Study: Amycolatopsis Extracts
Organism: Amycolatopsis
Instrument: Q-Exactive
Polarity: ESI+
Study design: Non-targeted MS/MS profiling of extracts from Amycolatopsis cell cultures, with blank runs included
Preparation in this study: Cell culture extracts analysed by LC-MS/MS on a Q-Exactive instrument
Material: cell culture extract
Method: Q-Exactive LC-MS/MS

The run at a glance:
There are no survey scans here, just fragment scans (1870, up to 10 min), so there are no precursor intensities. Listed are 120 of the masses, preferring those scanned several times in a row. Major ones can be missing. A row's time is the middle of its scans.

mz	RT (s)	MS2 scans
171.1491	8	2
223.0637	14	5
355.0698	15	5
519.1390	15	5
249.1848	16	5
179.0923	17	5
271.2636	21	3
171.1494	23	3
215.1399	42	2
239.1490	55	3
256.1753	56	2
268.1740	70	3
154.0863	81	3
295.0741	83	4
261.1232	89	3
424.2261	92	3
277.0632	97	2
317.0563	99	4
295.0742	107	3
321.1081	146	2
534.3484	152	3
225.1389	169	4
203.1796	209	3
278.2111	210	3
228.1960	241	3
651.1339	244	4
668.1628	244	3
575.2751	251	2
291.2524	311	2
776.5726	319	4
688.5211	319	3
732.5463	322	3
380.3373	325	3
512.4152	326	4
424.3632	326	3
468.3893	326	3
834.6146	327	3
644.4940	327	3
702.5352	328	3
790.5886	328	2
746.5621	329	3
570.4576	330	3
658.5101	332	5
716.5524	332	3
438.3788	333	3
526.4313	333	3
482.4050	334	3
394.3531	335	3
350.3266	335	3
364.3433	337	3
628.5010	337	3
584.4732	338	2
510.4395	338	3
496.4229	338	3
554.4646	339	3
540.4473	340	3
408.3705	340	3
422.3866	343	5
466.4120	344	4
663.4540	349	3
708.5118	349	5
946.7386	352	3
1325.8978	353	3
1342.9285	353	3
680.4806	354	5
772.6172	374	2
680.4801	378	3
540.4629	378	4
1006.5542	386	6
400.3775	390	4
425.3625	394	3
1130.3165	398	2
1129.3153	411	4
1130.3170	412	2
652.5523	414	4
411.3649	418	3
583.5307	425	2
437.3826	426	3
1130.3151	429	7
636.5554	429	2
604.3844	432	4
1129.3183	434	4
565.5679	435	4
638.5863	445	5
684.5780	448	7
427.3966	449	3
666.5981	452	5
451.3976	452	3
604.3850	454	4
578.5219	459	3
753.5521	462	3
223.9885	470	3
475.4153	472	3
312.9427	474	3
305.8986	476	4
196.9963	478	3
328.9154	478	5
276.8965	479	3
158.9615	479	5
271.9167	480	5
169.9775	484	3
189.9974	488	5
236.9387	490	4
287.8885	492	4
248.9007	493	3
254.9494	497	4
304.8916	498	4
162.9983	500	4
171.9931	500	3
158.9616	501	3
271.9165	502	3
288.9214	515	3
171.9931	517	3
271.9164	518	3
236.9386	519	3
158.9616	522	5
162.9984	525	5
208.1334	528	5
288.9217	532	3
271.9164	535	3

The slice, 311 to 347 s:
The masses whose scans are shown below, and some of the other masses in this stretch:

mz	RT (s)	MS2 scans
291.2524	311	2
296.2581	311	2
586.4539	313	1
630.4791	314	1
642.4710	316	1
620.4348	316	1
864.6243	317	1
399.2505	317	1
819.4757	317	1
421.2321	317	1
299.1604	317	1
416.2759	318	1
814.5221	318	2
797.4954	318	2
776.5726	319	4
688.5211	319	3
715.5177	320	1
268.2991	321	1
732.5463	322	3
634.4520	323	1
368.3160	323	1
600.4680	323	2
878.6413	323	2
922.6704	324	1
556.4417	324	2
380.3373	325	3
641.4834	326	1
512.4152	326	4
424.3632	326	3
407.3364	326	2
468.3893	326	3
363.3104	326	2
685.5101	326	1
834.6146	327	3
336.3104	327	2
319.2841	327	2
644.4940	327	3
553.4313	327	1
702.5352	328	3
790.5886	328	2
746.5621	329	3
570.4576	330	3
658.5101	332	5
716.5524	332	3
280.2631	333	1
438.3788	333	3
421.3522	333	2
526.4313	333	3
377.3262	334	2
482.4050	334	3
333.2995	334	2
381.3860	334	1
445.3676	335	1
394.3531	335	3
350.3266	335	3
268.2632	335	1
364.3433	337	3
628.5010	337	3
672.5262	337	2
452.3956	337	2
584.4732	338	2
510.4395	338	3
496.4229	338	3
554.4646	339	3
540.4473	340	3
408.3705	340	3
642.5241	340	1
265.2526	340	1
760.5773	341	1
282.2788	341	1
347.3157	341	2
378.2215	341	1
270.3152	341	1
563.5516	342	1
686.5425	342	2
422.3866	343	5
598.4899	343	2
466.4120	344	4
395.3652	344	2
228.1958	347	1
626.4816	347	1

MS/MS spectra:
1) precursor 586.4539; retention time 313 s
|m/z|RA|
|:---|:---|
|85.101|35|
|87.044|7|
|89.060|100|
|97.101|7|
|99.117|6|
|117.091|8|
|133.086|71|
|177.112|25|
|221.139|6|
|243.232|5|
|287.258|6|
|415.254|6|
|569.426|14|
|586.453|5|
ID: [M+NH4]+ of C29H60O10; a weak lead is CCCCCCCCCCCOCCOCCOCCOCCOCCOCCOCCOCCOCCO or something close to it. Likely class: Organooxygen compounds.
Peak assignments:
  85.101 C6H13+
  87.044 C4H7O2+
  89.060 C4H9O2+
  97.101 C7H13+
  99.117 C7H15+
  117.091 C6H13O2+
  133.086 C6H13O3+
  177.112 C8H17O4+
  221.139 C10H21O5+
  243.232 C15H31O2+
  287.258 C17H35O3+
  415.254 C18H39O10+ (loss of C11H25N)
  569.426 C29H61O10+ (loss of NH3)
  586.453 C29H64NO10+ (precursor)

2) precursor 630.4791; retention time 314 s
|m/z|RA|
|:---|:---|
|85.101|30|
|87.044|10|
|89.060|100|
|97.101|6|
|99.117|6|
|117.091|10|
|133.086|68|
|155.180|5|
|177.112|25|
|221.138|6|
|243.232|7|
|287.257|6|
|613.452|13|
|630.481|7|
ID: [M+NH4]+ of C31H64O11; a weak lead is CCCCCCCCCCCOCCOCCOCCOCCOCCOCCOCCOCCOCCOCCO or something close to it. Likely class: Organooxygen compounds.
Peak assignments:
  85.101 C6H13+
  87.044 C4H7O2+
  89.060 C4H9O2+
  97.101 C7H13+
  99.117 C7H15+
  117.091 C6H13O2+
  133.086 C6H13O3+
  155.180 C11H23+
  177.112 C8H17O4+
  221.138 C10H21O5+
  243.232 C15H31O2+
  287.257 C17H35O3+
  613.452 C31H65O11+ (loss of NH3)
  630.481 C31H68NO11+ (precursor)

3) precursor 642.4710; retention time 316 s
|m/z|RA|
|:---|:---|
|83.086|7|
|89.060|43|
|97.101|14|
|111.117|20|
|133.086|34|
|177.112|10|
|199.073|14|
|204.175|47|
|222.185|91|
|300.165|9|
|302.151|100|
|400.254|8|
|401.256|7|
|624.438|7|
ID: By mass alone: 111.117 C8H15+, 97.101 C7H13+, 89.060 C4H9O2+, 83.086 C6H11+. Candidate ion formulas, none certain: C32H69NO9P+ 0.15. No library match.

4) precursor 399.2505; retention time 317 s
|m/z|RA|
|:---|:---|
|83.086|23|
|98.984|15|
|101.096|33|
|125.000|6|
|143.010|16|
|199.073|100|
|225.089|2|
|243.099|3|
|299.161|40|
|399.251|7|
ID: Putatively Tri(butoxyethyl)phosphate (C18H39O7P, [M+H]+): CCCCOCCOP(=O)(OCCOCCCC)OCCOCCCC Isomers are not excluded.
Peak assignments:
  83.086 C6H11+
  98.984 H4O4P+
  101.096 C6H13O+ (piece *CCOCCCC)
  125.000 C2H6O4P+
  143.010 C2H8O5P+
  199.073 C6H16O5P+
  225.089 C8H18O5P+ (loss of C10H22O2)
  243.099 C8H20O6P+ (loss of C10H20O)
  299.161 C12H28O6P+ (piece *OP(=O)(OCCOCCCC)OCCOCCCC)
  399.251 C18H40O7P+ (precursor)

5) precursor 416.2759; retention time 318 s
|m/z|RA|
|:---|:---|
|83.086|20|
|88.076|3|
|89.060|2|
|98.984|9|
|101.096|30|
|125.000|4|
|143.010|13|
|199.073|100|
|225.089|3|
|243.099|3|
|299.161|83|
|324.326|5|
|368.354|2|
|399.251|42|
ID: Elutes with scan 4, and together they fit one molecule, C18H39O7P, as [M+H]+ there and [M+NH4]+ here. [M+NH4]+ of C18H39O7P, probably Tri(butoxyethyl)phosphate, CCCCOCCOP(=O)(OCCOCCCC)OCCOCCCC. Likely class: Organic phosphoric acids and derivatives.
Peak assignments:
  83.086 C6H11+
  98.984 H4O4P+
  101.096 C6H13O+ (piece *CCOCCCC)
  125.000 C2H6O4P+
  143.010 C2H8O5P+
  199.073 C6H16O5P+
  299.161 C12H28O6P+ (piece *OP(=O)(OCCOCCCC)OCCOCCCC)
  399.251 C18H40O7P+ (loss of NH3)
Candidates for C18H39O7P [M+NH4]+, with the chance of each:
  Tri(butoxyethyl)phosphate, CCCCOCCOP(=O)(OCCOCCCC)OCCOCCCC: 0.80
  tris[2-(2-methylpropoxy)ethyl] phosphate, CC(C)COCCOP(=O)(OCCOCC(C)C)OCCOCC(C)C: 0.08
  something else: 0.12

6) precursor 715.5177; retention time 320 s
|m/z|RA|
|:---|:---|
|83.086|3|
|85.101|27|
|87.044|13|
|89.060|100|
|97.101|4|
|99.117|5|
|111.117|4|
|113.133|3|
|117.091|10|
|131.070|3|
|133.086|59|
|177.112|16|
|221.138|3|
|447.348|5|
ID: C36H75O13+; most likely C36H74O13 as [M+H]+. No structure assigned. Likely class: Organooxygen compounds.
Peak assignments:
  85.101 C6H13+
  87.044 C4H7O2+
  89.060 C4H9O2+
  99.117 C7H15+
  117.091 C6H13O2+
  133.086 C6H13O3+
  177.112 C8H17O4+

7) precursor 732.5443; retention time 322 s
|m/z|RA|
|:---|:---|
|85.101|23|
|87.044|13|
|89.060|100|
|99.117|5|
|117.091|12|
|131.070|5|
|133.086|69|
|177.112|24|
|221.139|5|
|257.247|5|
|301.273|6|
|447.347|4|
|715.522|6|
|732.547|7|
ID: Elutes with scan 6, and the two masses fit one molecule, C36H74O13, as [M+H]+ there and [M+NH4]+ here. [M+NH4]+ of C36H74O13; a weak lead is CCCCCCCCCCCCOCCOCCOCCOCCOCCOCCOCCOCCOCCOCCOCCOCCO or something close to it.
Peak assignments:
  85.101 C6H13+
  87.044 C4H7O2+
  89.060 C4H9O2+
  99.117 C7H15+
  117.091 C6H13O2+
  131.070 C6H11O3+
  133.086 C6H13O3+
  177.112 C8H17O4+
  221.139 C10H21O5+
  257.247 C16H33O2+
  301.273 C18H37O3+
  715.522 C36H75O13+ (loss of NH3)
  732.547 C36H78NO13+ (precursor)

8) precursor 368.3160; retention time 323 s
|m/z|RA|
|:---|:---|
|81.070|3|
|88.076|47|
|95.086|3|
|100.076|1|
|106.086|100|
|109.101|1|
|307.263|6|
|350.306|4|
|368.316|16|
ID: Likely the lipid FA 18:2 amide of diethanolamine (C22H41NO3, [M+H]+).
Peak assignments:
  88.076 C4H10NO+
  106.086 C4H12NO2+
  307.263 C20H35O2+ (loss of C2H7NO)
  368.316 C22H42NO3+ (precursor)

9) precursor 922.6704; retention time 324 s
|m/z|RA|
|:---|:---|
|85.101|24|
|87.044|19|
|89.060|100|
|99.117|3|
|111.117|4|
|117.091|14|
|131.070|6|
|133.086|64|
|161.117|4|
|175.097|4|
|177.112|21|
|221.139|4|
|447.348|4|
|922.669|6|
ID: C45H96NO17+; most likely C45H92O17 as [M+NH4]+. No structure assigned. Likely class: Organooxygen compounds.
Peak assignments:
  85.101 C6H13+
  87.044 C4H7O2+
  89.060 C4H9O2+
  111.117 C8H15+
  117.091 C6H13O2+
  131.070 C6H11O3+
  133.086 C6H13O3+
  177.112 C8H17O4+
  221.139 C10H21O5+
  447.348 C28H47O4+
  922.669 C45H96NO17+ (precursor)
Candidates for C45H92O17 [M+NH4]+, with the chance of each:
  CCCCCCCCCCOCC(C)OCC(C)OCC(C)OCCOCCOCCOCCOCCOCCOCCOCCOCCOCCOCCOCCOCCO (in silico): 0.17
  something else: 0.83

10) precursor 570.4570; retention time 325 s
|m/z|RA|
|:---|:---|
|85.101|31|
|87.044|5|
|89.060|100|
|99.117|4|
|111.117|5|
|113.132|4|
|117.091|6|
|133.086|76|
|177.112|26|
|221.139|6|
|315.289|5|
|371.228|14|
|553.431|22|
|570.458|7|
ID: C29H64NO9+; most likely C29H60O9 as [M+NH4]+. No structure assigned. Likely class: Organooxygen compounds.
Peak assignments:
  85.101 C6H13+
  87.044 C4H7O2+
  89.060 C4H9O2+
  99.117 C7H15+
  111.117 C8H15+
  113.132 C8H17+
  117.091 C6H13O2+
  133.086 C6H13O3+
  177.112 C8H17O4+
  221.139 C10H21O5+
  371.228 C16H35O9+ (loss of C13H29N)
  553.431 C29H61O9+ (loss of NH3)
  570.458 C29H64NO9+ (precursor)
Candidates for C29H60O9 [M+NH4]+, with the chance of each:
  CCCCCCCCCCCCCOCCOCCOCCOCCOCCOCCOCCOCCO: 0.24
  CCCCCCCCCCCCOCCOCCOCCOCCOCCOCCOCCOCCOC: 0.04
  CC(C)CCCCCCCCCCOCCOCCOCCOCCOCCOCCOCCOCCO: 0.03
  something else: 0.69

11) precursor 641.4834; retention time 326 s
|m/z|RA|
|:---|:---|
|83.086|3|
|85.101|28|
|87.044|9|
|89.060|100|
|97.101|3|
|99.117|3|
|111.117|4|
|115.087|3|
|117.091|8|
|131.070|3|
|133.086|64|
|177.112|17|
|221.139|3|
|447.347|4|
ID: [M+H]+ of C33H68O11; a weak lead is C13-Alcohol-10-ethoxylate, CCCCCCCCCCCCCOCCOCCOCCOCCOCCOCCOCCOCCOCCOCCO or something close to it. Likely class: Organooxygen compounds.
Peak assignments:
  85.101 C6H13+
  87.044 C4H7O2+
  89.060 C4H9O2+
  111.117 C8H15+
  117.091 C6H13O2+
  133.086 C6H13O3+
  177.112 C8H17O4+
Candidates for C33H68O11 [M+H]+, with the chance of each:
  C13-Alcohol-10-ethoxylate, CCCCCCCCCCCCCOCCOCCOCCOCCOCCOCCOCCOCCOCCOCCO: 0.34
  CC(C)CCCCCCCCCCOCCOCCOCCOCCOCCOCCOCCOCCOCCOCCO: 0.03
  something else: 0.63

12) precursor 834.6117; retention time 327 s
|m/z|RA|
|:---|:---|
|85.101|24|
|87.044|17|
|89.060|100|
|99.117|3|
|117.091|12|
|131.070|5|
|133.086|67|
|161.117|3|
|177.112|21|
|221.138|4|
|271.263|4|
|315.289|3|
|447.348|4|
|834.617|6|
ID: [M+NH4]+ of C41H84O15; a weak lead is CCCCCCCCCCCCCOCCOCCOCCOCCOCCOCCOCCOCCOCCOCCOCCOCCOCCOCCO or something close to it. Likely class: Organooxygen compounds.
Peak assignments:
  85.101 C6H13+
  87.044 C4H7O2+
  89.060 C4H9O2+
  117.091 C6H13O2+
  131.070 C6H11O3+
  133.086 C6H13O3+
  177.112 C8H17O4+
  447.348 C28H47O4+
  834.617 C41H88NO15+ (precursor)
Candidates for C41H84O15 [M+NH4]+, with the chance of each:
  CCCCCCCCCCCCCOCCOCCOCCOCCOCCOCCOCCOCCOCCOCCOCCOCCOCCOCCO: 0.37
  CC(C)CCCCCCCCCCOCCOCCOCCOCCOCCOCCOCCOCCOCCOCCOCCOCCOCCOCCO: 0.05
  something else: 0.58

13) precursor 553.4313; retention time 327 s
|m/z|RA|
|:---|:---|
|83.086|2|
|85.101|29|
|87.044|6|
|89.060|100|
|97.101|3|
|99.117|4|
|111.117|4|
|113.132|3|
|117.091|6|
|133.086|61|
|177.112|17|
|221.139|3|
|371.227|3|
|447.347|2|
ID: Comes out with scan 10, and the two masses fit one molecule, C29H60O9, as [M+NH4]+ there and [M+H]+ here. So this ion is probably C29H61O9+.
Peak assignments:
  85.101 C6H13+
  87.044 C4H7O2+
  89.060 C4H9O2+
  117.091 C6H13O2+
  133.086 C6H13O3+
  177.112 C8H17O4+
Candidates for C29H60O9 [M+H]+, with the chance of each:
  CCCCCCCCCCCC(C)OCCOCCOCCOCCOCCOCCOCCOCCO: 0.14
  CCCCCCCCCCCCCOCCOCCOCCOCCOCCOCCOCCOCCO: 0.11
  something else: 0.75

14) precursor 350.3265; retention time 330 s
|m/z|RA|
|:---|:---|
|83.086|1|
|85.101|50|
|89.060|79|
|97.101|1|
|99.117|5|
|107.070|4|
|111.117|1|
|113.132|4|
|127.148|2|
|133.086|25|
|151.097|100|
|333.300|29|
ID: [M+NH4]+ of C19H40O4; a weak lead is 2-[2-(2-tridecoxyethoxy)ethoxy]ethanol, CCCCCCCCCCCCCOCCOCCOCCO or something close to it.
Peak assignments:
  85.101 C6H13+
  99.117 C7H15+
  107.070 C4H11O3+
  151.097 C6H15O4+ (loss of C13H29N)
  333.300 C19H41O4+ (loss of NH3)

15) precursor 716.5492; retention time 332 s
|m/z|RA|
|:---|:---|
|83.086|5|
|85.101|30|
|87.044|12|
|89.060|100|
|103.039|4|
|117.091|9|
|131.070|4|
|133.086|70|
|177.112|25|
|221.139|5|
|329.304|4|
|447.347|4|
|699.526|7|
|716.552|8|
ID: [M+NH4]+ of C36H74O12; a weak lead is CCCCCCCCCCCCCCOCCOCCOCCOCCOCCOCCOCCOCCOCCOCCOCCO or something close to it.
Peak assignments:
  83.086 C6H11+
  85.101 C6H13+
  87.044 C4H7O2+
  89.060 C4H9O2+
  117.091 C6H13O2+
  133.086 C6H13O3+
  177.112 C8H17O4+
  221.139 C10H21O5+
  329.304 C20H41O3+
  699.526 C36H75O12+ (loss of NH3)
  716.552 C36H78NO12+ (precursor)

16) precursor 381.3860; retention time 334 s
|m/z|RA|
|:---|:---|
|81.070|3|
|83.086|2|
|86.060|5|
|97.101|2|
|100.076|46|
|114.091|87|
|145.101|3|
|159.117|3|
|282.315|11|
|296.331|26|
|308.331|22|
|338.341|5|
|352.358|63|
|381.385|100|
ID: Ion formula probably C24H49N2O+.
Peak assignments:
  86.060 C4H8NO+
  100.076 C5H10NO+
  114.091 C6H12NO+
  282.315 C19H40N+ (loss of C5H9NO)
  296.331 C20H42N+ (loss of C4H7NO)
  308.331 C21H42N+ (loss of C3H7NO)
  338.341 C22H44NO+ (loss of C2H5N)
  352.358 C23H46NO+ (loss of CH3N)
  381.385 C24H49N2O+ (precursor)

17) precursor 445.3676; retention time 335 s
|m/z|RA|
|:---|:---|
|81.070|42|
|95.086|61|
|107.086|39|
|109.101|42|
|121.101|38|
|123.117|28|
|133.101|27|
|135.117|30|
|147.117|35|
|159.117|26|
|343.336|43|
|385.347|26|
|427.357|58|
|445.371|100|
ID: Composition C29H49O3+; not identified further.
Peak assignments:
  81.070 C6H9+
  95.086 C7H11+
  107.086 C8H11+
  109.101 C8H13+
  121.101 C9H13+
  123.117 C9H15+
  133.101 C10H13+
  135.117 C10H15+
  147.117 C11H15+
  159.117 C12H15+
  343.336 C25H43+ (loss of C4H6O3)
  385.347 C27H45O+ (loss of C2H4O2)
  427.357 C29H47O2+ (loss of H2O)
  445.371 C29H49O3+ (precursor)

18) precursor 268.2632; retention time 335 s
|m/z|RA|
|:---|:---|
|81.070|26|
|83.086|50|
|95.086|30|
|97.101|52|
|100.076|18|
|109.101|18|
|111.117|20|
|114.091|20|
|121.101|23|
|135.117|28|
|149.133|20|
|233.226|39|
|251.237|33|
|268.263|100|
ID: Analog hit: FA 18:1 amide | [M+H]+ | delta -14.0157 | -CH2. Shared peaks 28, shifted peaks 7. So [M+H]+ of C17H33NO. Probably one CH2 fewer (demethylated form or lower homolog); the site is not known. Treat the relationship as a lead only.
Peak assignments:
  81.070 C6H9+ (loss of C11H25NO)
  83.086 C6H11+ (loss of C11H23NO)
  95.086 C7H11+ (loss of C10H23NO)
  97.101 C7H13+ (loss of C10H21NO)
  100.076 C5H10NO+ (loss of C12H24)
  109.101 C8H13+ (loss of C9H21NO)
  111.117 C8H15+ (loss of C9H19NO)
  114.091 C6H12NO+ (loss of C11H22)
  121.101 C9H13+
  135.117 C10H15+
  233.226 C17H29+ (loss of H2O + NH3)
  251.237 C17H31O+ (loss of NH3)
  268.263 C17H34NO+ (precursor)

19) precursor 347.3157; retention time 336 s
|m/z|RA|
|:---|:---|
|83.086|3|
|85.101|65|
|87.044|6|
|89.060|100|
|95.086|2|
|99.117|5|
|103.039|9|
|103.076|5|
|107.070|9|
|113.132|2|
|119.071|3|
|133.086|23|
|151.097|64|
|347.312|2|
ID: Composition C20H43O4+; not identified further.
Peak assignments:
  85.101 C6H13+
  87.044 C4H7O2+
  99.117 C7H15+
  103.039 C4H7O3+
  103.076 C5H11O2+
  107.070 C4H11O3+
  151.097 C6H15O4+ (loss of C14H28)
  347.312 C20H43O4+ (precursor)

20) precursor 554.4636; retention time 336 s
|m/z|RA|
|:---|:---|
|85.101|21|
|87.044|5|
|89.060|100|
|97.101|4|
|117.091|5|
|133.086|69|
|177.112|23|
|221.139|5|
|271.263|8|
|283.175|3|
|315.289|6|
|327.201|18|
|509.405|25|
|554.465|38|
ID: C29H64NO8+; most likely C29H60O8 as [M+NH4]+. No structure assigned. Likely class: Organooxygen compounds.
Peak assignments:
  85.101 C6H13+
  87.044 C4H7O2+
  97.101 C7H13+
  117.091 C6H13O2+
  271.263 C17H35O2+
  327.201 C14H31O8+
  509.405 C27H57O8+ (loss of C2H7N)
  554.465 C29H64NO8+ (precursor)
Candidates for C29H60O8 [M+NH4]+, with the chance of each:
  CCCCCCCCCCCCCCCOCCOCCOCCOCCOCCOCCOCCO: 0.48
  something else: 0.52

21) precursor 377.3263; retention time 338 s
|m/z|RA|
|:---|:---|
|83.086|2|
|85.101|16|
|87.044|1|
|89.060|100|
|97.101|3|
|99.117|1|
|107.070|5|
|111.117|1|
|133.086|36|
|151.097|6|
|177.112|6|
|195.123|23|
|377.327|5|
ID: C21H45O5+; most likely C21H44O5 as [M+H]+. No structure assigned. Likely class: Organooxygen compounds.
Peak assignments:
  85.101 C6H13+
  107.070 C4H11O3+
  151.097 C6H15O4+
  195.123 C8H19O5+ (loss of C13H26)
  377.327 C21H45O5+ (precursor)
Candidates for C21H44O5 [M+H]+, with the chance of each:
  2-[2-[2-(2-tridecoxyethoxy)ethoxy]ethoxy]ethanol, CCCCCCCCCCCCCOCCOCCOCCOCCO: 0.43
  2-[2-[2-[2-(11-methyldodecoxy)ethoxy]ethoxy]ethoxy]ethanol, CC(C)CCCCCCCCCCOCCOCCOCCOCCO: 0.05
  something else: 0.52

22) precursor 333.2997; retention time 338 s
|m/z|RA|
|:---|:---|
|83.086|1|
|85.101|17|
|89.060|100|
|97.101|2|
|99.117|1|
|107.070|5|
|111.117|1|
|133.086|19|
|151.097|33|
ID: Elutes with scan 14, and together they fit one molecule, C19H40O4, as [M+NH4]+ there and [M+H]+ here. The ion is then C19H41O4+.
Peak assignments:
  85.101 C6H13+
  107.070 C4H11O3+
  151.097 C6H15O4+ (loss of C13H26)

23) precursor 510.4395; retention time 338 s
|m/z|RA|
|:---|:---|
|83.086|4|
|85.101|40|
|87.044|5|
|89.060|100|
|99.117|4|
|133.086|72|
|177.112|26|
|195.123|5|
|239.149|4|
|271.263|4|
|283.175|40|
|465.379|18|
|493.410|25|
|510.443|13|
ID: C27H60NO7+; most likely C27H56O7 as [M+NH4]+. No structure assigned. Likely class: Organooxygen compounds.
Peak assignments:
  83.086 C6H11+
  85.101 C6H13+
  87.044 C4H7O2+
  195.123 C8H19O5+
  239.149 C10H23O6+
  283.175 C12H27O7+
  465.379 C25H53O7+ (loss of C2H7N)
  493.410 C27H57O7+ (loss of NH3)
Candidates for C27H56O7 [M+NH4]+, with the chance of each:
  CCCCCCCCCCCCCCCOCCOCCOCCOCCOCCOCCO: 0.50
  something else: 0.50

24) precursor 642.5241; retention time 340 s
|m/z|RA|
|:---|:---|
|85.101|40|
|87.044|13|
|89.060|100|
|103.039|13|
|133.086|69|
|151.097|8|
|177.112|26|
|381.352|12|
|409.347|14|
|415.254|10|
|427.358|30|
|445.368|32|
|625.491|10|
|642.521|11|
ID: By mass alone: 103.039 C4H7O3+, 89.060 C4H9O2+, 87.044 C4H7O2+, 85.101 C6H13+. No formula scored well. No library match.

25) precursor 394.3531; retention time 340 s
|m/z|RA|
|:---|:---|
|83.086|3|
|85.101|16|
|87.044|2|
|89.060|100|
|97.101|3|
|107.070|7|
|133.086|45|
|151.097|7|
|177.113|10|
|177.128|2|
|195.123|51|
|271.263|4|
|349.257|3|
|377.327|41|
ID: Elutes with scan 21, and the two masses fit one molecule, C21H44O5, as [M+H]+ there and [M+NH4]+ here. So this ion is probably C21H48NO5+.
Peak assignments:
  85.101 C6H13+
  107.070 C4H11O3+
  151.097 C6H15O4+
  195.123 C8H19O5+ (loss of C13H29N)
  377.327 C21H45O5+ (loss of NH3)
Candidates for C21H44O5 [M+NH4]+, with the chance of each:
  2-[2-[2-(2-tridecoxyethoxy)ethoxy]ethoxy]ethanol, CCCCCCCCCCCCCOCCOCCOCCOCCO: 0.13
  2-[2-[2-(2-tridecan-7-yloxyethoxy)ethoxy]ethoxy]ethanol, CCCCCCC(CCCCCC)OCCOCCOCCOCCO: 0.06
  CCCCCCCCCCCC(C)OCCOCCOCCOCCO (in silico): 0.04
  something else: 0.77

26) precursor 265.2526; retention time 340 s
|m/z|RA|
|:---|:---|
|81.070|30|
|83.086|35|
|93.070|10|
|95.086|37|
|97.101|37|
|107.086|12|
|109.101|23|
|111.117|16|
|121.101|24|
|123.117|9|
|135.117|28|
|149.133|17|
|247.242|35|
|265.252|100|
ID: Composition C18H33O+; not identified further. Likely class: Fatty Acyls.
Peak assignments:
  81.070 C6H9+ (loss of C12H24O)
  83.086 C6H11+ (loss of C12H22O)
  93.070 C7H9+ (loss of C11H24O)
  95.086 C7H11+ (loss of C11H22O)
  97.101 C7H13+ (loss of C11H20O)
  107.086 C8H11+ (loss of C10H22O)
  109.101 C8H13+ (loss of C10H20O)
  111.117 C8H15+ (loss of C10H18O)
  121.101 C9H13+ (loss of C9H20O)
  123.117 C9H15+ (loss of C9H18O)
  135.117 C10H15+ (loss of C8H18O)
  149.133 C11H17+ (loss of C7H16O)
  247.242 C18H31+ (loss of H2O)
  265.252 C18H33O+ (precursor)

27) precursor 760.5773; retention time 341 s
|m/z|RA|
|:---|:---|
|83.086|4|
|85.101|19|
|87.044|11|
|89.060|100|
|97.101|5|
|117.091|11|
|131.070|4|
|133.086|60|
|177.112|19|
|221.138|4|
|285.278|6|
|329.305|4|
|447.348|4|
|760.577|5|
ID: C38H82NO13+; most likely C38H78O13 as [M+NH4]+. No structure assigned. Likely class: Organooxygen compounds.
Peak assignments:
  83.086 C6H11+
  85.101 C6H13+
  87.044 C4H7O2+
  89.060 C4H9O2+
  97.101 C7H13+
  117.091 C6H13O2+
  131.070 C6H11O3+
  133.086 C6H13O3+
  177.112 C8H17O4+
  221.138 C10H21O5+
  285.278 C18H37O2+
  329.305 C20H41O3+
  760.577 C38H82NO13+ (precursor)

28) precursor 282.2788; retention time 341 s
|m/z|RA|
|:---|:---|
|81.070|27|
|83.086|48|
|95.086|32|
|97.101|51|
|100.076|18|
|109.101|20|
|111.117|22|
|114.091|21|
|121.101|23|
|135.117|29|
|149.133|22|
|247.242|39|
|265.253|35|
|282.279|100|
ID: Composition C18H36NO+; not identified further. Likely class: Fatty Acyls. May be an in-source fragment.
Peak assignments:
  81.070 C6H9+
  83.086 C6H11+ (loss of C12H25NO)
  95.086 C7H11+ (loss of C11H25NO)
  97.101 C7H13+ (loss of C11H23NO)
  100.076 C5H10NO+ (loss of C13H26)
  109.101 C8H13+ (loss of C10H23NO)
  111.117 C8H15+ (loss of C10H21NO)
  114.091 C6H12NO+ (loss of C12H24)
  121.101 C9H13+
  135.117 C10H15+
  149.133 C11H17+
  247.242 C18H31+ (loss of H2O + NH3)
  265.253 C18H33O+ (loss of NH3)
  282.279 C18H36NO+ (precursor)

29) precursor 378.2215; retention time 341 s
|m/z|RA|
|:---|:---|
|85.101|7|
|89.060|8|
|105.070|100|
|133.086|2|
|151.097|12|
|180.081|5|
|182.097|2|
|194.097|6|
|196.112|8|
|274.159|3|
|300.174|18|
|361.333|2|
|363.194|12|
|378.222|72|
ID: C28H28N+; most likely C28H27N as [M+H]+. No structure assigned. Likely class: Benzene and substituted derivatives.
Peak assignments:
  85.101 C6H13+
  105.070 C8H9+
  180.081 C13H10N+ (loss of C15H18)
  194.097 C14H12N+ (loss of C14H16)
  196.112 C14H14N+ (loss of C14H14)
  300.174 C22H22N+ (loss of C6H6)
  378.222 C28H28N+ (precursor)
Candidates for C28H27N [M+H]+, with the chance of each:
  4-(1-phenylethyl)-N-[4-(1-phenylethyl)phenyl]aniline, CC(c1ccccc1)c1ccc(Nc2ccc(C(C)c3ccccc3)cc2)cc1: 0.30
  2-(1-phenylethyl)-N-[2-(1-phenylethyl)phenyl]aniline, CC(c1ccccc1)c1ccccc1Nc1ccccc1C(C)c1ccccc1: 0.11
  3-(1-phenylethyl)-N-[3-(1-phenylethyl)phenyl]aniline, CC(c1ccccc1)c1cccc(Nc2cccc(C(C)c3ccccc3)c2)c1: 0.06
  something else: 0.53

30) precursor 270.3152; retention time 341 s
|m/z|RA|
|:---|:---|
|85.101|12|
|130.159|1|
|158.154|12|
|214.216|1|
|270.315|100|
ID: Composition C18H40N+; not identified further.

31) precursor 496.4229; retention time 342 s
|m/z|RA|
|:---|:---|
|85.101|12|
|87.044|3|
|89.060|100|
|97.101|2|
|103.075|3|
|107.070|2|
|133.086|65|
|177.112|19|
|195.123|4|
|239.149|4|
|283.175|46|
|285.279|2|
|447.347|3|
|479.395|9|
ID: C26H58NO7+; most likely C26H54O7 as [M+NH4]+. No structure assigned. Likely class: Organooxygen compounds.
Peak assignments:
  85.101 C6H13+
  283.175 C12H27O7+
  479.395 C26H55O7+ (loss of NH3)

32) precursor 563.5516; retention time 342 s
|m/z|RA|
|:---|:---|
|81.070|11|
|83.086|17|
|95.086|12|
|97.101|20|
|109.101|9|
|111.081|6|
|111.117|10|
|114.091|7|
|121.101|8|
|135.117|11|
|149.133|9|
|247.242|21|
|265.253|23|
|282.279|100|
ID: Composition C36H71N2O2+; not identified further. Likely class: Fatty Acyls.
Peak assignments:
  81.070 C6H9+
  83.086 C6H11+
  95.086 C7H11+
  97.101 C7H13+
  109.101 C8H13+
  111.081 C7H11O+
  111.117 C8H15+
  114.091 C6H12NO+
  121.101 C9H13+
  135.117 C10H15+
  149.133 C11H17+
  247.242 C18H31+
  265.253 C18H33O+
  282.279 C18H36NO+

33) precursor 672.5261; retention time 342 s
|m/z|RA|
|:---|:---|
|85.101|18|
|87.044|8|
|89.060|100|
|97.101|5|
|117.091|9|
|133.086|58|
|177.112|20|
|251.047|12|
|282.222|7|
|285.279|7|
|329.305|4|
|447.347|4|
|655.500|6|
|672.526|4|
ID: C34H74NO11+; most likely C34H70O11 as [M+NH4]+. No structure assigned. Likely class: Organooxygen compounds.
Peak assignments:
  85.101 C6H13+
  87.044 C4H7O2+
  89.060 C4H9O2+
  97.101 C7H13+
  117.091 C6H13O2+
  133.086 C6H13O3+
  177.112 C8H17O4+
  282.222 C20H28N+
  285.279 C18H37O2+
  329.305 C20H41O3+
  655.500 C34H71O11+ (loss of NH3)
  672.526 C34H74NO11+ (precursor)
Candidates for C34H70O11 [M+NH4]+, with the chance of each:
  CCCCCCCCCCCCCCOCCOCCOCCOCCOCCOCCOCCOCCOCCOCCO: 0.50
  something else: 0.50

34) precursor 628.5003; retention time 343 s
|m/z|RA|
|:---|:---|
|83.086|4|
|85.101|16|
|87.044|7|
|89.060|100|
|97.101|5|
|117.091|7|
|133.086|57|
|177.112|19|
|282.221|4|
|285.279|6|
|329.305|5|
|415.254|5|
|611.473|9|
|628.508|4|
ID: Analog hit: Polidocanol | CCCCCCCCCCCCOCCOCCOCCOCCOCCOCCOCCOCCOCCO | [M+NH4]+ | delta +28.0313 | +C2H4. (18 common, 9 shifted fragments) So [M+NH4]+ of C32H66O10. Reads as C2H4 more (chain two carbons longer, or two methyls).
Peak assignments:
  83.086 C6H11+
  85.101 C6H13+
  87.044 C4H7O2+
  89.060 C4H9O2+
  97.101 C7H13+
  117.091 C6H13O2+
  133.086 C6H13O3+
  177.112 C8H17O4+
  285.279 C18H37O2+
  329.305 C20H41O3+
  415.254 C18H39O10+
  611.473 C32H67O10+ (loss of NH3)

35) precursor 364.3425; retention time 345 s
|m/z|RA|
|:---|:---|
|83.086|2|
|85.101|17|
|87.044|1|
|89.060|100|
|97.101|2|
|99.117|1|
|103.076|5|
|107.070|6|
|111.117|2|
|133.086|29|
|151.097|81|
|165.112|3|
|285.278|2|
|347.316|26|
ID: [M+NH4]+ of C20H42O4; a weak lead is 2-[2-(2-tetradecoxyethoxy)ethoxy]ethanol, CCCCCCCCCCCCCCOCCOCCOCCO or something close to it. Likely class: Organooxygen compounds.
Peak assignments:
  85.101 C6H13+
  103.076 C5H11O2+
  107.070 C4H11O3+
  151.097 C6H15O4+
  347.316 C20H43O4+ (loss of NH3)

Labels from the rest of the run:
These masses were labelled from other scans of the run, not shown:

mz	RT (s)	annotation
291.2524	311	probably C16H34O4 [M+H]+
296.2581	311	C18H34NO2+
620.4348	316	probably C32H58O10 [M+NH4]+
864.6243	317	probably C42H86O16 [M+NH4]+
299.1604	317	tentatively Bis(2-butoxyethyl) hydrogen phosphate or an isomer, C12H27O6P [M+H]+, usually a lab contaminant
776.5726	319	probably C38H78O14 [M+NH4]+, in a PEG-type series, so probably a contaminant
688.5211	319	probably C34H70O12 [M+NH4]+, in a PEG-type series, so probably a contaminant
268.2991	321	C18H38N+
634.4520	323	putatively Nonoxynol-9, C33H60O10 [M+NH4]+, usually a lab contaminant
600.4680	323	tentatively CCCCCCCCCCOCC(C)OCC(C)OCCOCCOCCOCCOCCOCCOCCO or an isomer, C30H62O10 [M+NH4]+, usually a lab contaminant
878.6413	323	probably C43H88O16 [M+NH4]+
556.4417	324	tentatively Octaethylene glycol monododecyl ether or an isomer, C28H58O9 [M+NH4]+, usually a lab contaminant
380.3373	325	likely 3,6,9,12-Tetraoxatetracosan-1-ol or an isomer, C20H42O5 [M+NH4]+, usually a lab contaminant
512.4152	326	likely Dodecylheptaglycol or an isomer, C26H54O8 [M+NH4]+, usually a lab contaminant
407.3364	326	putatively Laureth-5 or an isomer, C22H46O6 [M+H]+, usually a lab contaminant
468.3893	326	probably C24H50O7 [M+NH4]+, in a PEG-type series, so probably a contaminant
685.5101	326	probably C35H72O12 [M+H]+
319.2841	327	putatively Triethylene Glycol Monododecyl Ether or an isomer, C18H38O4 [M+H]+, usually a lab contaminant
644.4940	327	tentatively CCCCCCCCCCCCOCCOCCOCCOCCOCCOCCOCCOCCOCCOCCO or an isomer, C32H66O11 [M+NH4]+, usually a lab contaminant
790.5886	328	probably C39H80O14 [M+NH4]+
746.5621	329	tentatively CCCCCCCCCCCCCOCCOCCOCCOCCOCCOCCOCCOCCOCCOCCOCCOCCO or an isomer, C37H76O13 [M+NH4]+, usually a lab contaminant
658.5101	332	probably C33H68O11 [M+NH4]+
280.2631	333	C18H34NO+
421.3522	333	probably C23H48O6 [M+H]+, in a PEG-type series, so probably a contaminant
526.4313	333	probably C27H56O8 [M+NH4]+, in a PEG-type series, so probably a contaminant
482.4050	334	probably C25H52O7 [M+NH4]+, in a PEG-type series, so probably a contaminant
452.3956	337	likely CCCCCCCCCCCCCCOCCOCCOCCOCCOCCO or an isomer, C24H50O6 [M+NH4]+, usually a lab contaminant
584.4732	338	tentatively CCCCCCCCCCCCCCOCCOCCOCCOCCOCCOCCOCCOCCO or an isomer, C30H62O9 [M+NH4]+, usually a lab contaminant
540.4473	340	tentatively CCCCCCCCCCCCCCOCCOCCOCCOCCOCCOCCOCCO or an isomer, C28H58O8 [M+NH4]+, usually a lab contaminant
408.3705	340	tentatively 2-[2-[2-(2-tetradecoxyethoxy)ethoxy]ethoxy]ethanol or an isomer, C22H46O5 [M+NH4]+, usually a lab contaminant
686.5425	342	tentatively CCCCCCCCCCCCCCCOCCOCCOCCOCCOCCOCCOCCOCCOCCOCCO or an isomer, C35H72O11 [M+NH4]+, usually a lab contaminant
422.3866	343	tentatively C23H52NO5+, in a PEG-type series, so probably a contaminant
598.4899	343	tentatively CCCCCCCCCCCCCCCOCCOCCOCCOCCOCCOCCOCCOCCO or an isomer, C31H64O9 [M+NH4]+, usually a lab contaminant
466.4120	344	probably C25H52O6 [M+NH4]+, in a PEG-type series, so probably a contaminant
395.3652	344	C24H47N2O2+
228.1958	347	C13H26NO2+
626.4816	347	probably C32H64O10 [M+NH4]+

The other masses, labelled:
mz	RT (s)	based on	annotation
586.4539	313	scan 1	tentatively CCCCCCCCCCCOCCOCCOCCOCCOCCOCCOCCOCCOCCO or an isomer, C29H60O10 [M+NH4]+, usually a lab contaminant
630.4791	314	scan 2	tentatively CCCCCCCCCCCOCCOCCOCCOCCOCCOCCOCCOCCOCCOCCO or an isomer, C31H64O11 [M+NH4]+, usually a lab contaminant
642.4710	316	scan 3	no label
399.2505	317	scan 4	putatively Tri(butoxyethyl)phosphate, C18H39O7P [M+H]+, usually a lab contaminant
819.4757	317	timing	probably [2M+Na]+ of the molecule that gives 399.2505 (putatively Tri(butoxyethyl)phosphate), usually a lab contaminant
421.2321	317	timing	probably [M+Na]+ of the molecule that gives 399.2505 (putatively Tri(butoxyethyl)phosphate), usually a lab contaminant
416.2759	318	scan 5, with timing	probably [M+NH4]+ of the molecule that gives 399.2505 (putatively Tri(butoxyethyl)phosphate), usually a lab contaminant
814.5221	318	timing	probably [2M+NH4]+ of the molecule that gives 399.2505 (putatively Tri(butoxyethyl)phosphate), usually a lab contaminant
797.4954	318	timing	probably [2M+H]+ of the molecule that gives 399.2505 (putatively Tri(butoxyethyl)phosphate), usually a lab contaminant
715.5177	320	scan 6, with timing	probably [M+H]+ of the molecule that gives 732.5463 (C36H74O13), usually a lab contaminant
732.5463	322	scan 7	tentatively CCCCCCCCCCCCOCCOCCOCCOCCOCCOCCOCCOCCOCCOCCOCCOCCO or an isomer, C36H74O13 [M+NH4]+, usually a lab contaminant
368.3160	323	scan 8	likely FA 18:2 amide of diethanolamine, C22H41NO3 [M+H]+, usually a lab contaminant
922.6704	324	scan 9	probably C45H92O17 [M+NH4]+
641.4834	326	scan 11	tentatively C13-Alcohol-10-ethoxylate or an isomer, C33H68O11 [M+H]+, usually a lab contaminant
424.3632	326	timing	probably [M+NH4]+ of the molecule that gives 407.3364 (putatively Laureth-5 or an isomer), usually a lab contaminant
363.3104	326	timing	probably [M+H]+ of the molecule that gives 380.3373 (likely 3,6,9,12-Tetraoxatetracosan-1-ol or an isomer), usually a lab contaminant
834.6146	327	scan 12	tentatively CCCCCCCCCCCCCOCCOCCOCCOCCOCCOCCOCCOCCOCCOCCOCCOCCOCCOCCO or an isomer, C41H84O15 [M+NH4]+, usually a lab contaminant
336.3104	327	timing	probably [M+NH4]+ of the molecule that gives 319.2841 (putatively Triethylene Glycol Monododecyl Ether or an isomer), usually a lab contaminant
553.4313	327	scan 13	probably C29H60O9 [M+H]+, in a PEG-type series, so probably a contaminant
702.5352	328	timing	probably [M+NH4]+ of the molecule that gives 685.5101 (C35H72O12)
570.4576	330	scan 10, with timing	probably [M+NH4]+ of the molecule that gives 553.4313 (C29H60O9), in a PEG-type series, so probably a contaminant
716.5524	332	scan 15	tentatively CCCCCCCCCCCCCCOCCOCCOCCOCCOCCOCCOCCOCCOCCOCCOCCO or an isomer, C36H74O12 [M+NH4]+, usually a lab contaminant
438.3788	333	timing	probably [M+NH4]+ of the molecule that gives 421.3522 (C23H48O6), in a PEG-type series, so probably a contaminant
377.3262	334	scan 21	probably C21H44O5 [M+H]+, in a PEG-type series, so probably a contaminant
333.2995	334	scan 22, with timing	probably [M+H]+ of the molecule that gives 350.3266 (tentatively 2-[2-(2-tridecoxyethoxy)ethoxy]ethanol or an isomer), usually a lab contaminant
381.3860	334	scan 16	tentatively C24H49N2O+
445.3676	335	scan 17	C29H49O3+
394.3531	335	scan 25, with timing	probably [M+NH4]+ of the molecule that gives 377.3262 (C21H44O5), in a PEG-type series, so probably a contaminant
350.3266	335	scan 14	tentatively 2-[2-(2-tridecoxyethoxy)ethoxy]ethanol or an isomer, C19H40O4 [M+NH4]+, usually a lab contaminant
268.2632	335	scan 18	probably C17H33NO [M+H]+
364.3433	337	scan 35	tentatively 2-[2-(2-tetradecoxyethoxy)ethoxy]ethanol or an isomer, C20H42O4 [M+NH4]+, usually a lab contaminant
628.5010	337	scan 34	probably C32H66O10 [M+NH4]+, in a PEG-type series, so probably a contaminant
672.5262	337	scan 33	probably C34H70O11 [M+NH4]+, in a PEG-type series, so probably a contaminant
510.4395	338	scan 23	probably C27H56O7 [M+NH4]+, in a PEG-type series, so probably a contaminant
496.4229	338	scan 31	probably C26H54O7 [M+NH4]+, in a PEG-type series, so probably a contaminant
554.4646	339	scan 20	probably C29H60O8 [M+NH4]+, in a PEG-type series, so probably a contaminant
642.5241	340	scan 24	no label
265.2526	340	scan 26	C18H33O+
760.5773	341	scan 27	probably C38H78O13 [M+NH4]+, in a PEG-type series, so probably a contaminant
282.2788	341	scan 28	C18H36NO+
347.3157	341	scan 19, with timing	probably [M+H]+ of the molecule that gives 364.3433 (tentatively 2-[2-(2-tetradecoxyethoxy)ethoxy]ethanol or an isomer), usually a lab contaminant
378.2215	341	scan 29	probably C28H27N [M+H]+
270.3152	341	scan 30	probably C18H40N+
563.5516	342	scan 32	C36H71N2O2+

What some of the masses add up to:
- At 317 s, 6 masses probably come from one molecule, putatively Tri(butoxyethyl)phosphate (C18H39O7P), usually a lab contaminant: 399.2505 [M+H]+, 421.2321 [M+Na]+, 416.2759 [M+NH4]+, 797.4954 [2M+H]+, 819.4757 [2M+Na]+ and 814.5221 [2M+NH4]+.
- At 322 s, 2 masses probably come from one molecule, tentatively CCCCCCCCCCCCOCCOCCOCCOCCOCCOCCOCCOCCOCCOCCOCCOCCO or an isomer (C36H74O13), usually a lab contaminant: 732.5463 [M+NH4]+ and 715.5177 [M+H]+.
- At 325 s, 2 masses probably come from one molecule, likely 3,6,9,12-Tetraoxatetracosan-1-ol or an isomer (C20H42O5), usually a lab contaminant: 380.3373 [M+NH4]+ and 363.3104 [M+H]+.
- At 326 s, 2 masses probably come from one molecule, putatively Laureth-5 or an isomer (C22H46O6), usually a lab contaminant: 407.3364 [M+H]+ and 424.3632 [M+NH4]+.
- At 326 s, 2 masses probably come from one molecule, C35H72O12: 685.5101 [M+H]+ and 702.5352 [M+NH4]+.
- At 327 s, 2 masses probably come from one molecule, putatively Triethylene Glycol Monododecyl Ether or an isomer (C18H38O4), usually a lab contaminant: 319.2841 [M+H]+ and 336.3104 [M+NH4]+.
- At 327 s, 2 masses probably come from one molecule, C29H60O9, in a PEG-type series, so probably a contaminant: 553.4313 [M+H]+ and 570.4576 [M+NH4]+.
- At 333 s, 2 masses probably come from one molecule, C23H48O6, in a PEG-type series, so probably a contaminant: 421.3522 [M+H]+ and 438.3788 [M+NH4]+.
- At 334 s, 2 masses probably come from one molecule, C21H44O5, in a PEG-type series, so probably a contaminant: 377.3262 [M+H]+ and 394.3531 [M+NH4]+.
- At 335 s, 2 masses probably come from one molecule, tentatively 2-[2-(2-tridecoxyethoxy)ethoxy]ethanol or an isomer (C19H40O4), usually a lab contaminant: 350.3266 [M+NH4]+ and 333.2995 [M+H]+.
- At 337 s, 2 masses probably come from one molecule, tentatively 2-[2-(2-tetradecoxyethoxy)ethoxy]ethanol or an isomer (C20H42O4), usually a lab contaminant: 364.3433 [M+NH4]+ and 347.3157 [M+H]+.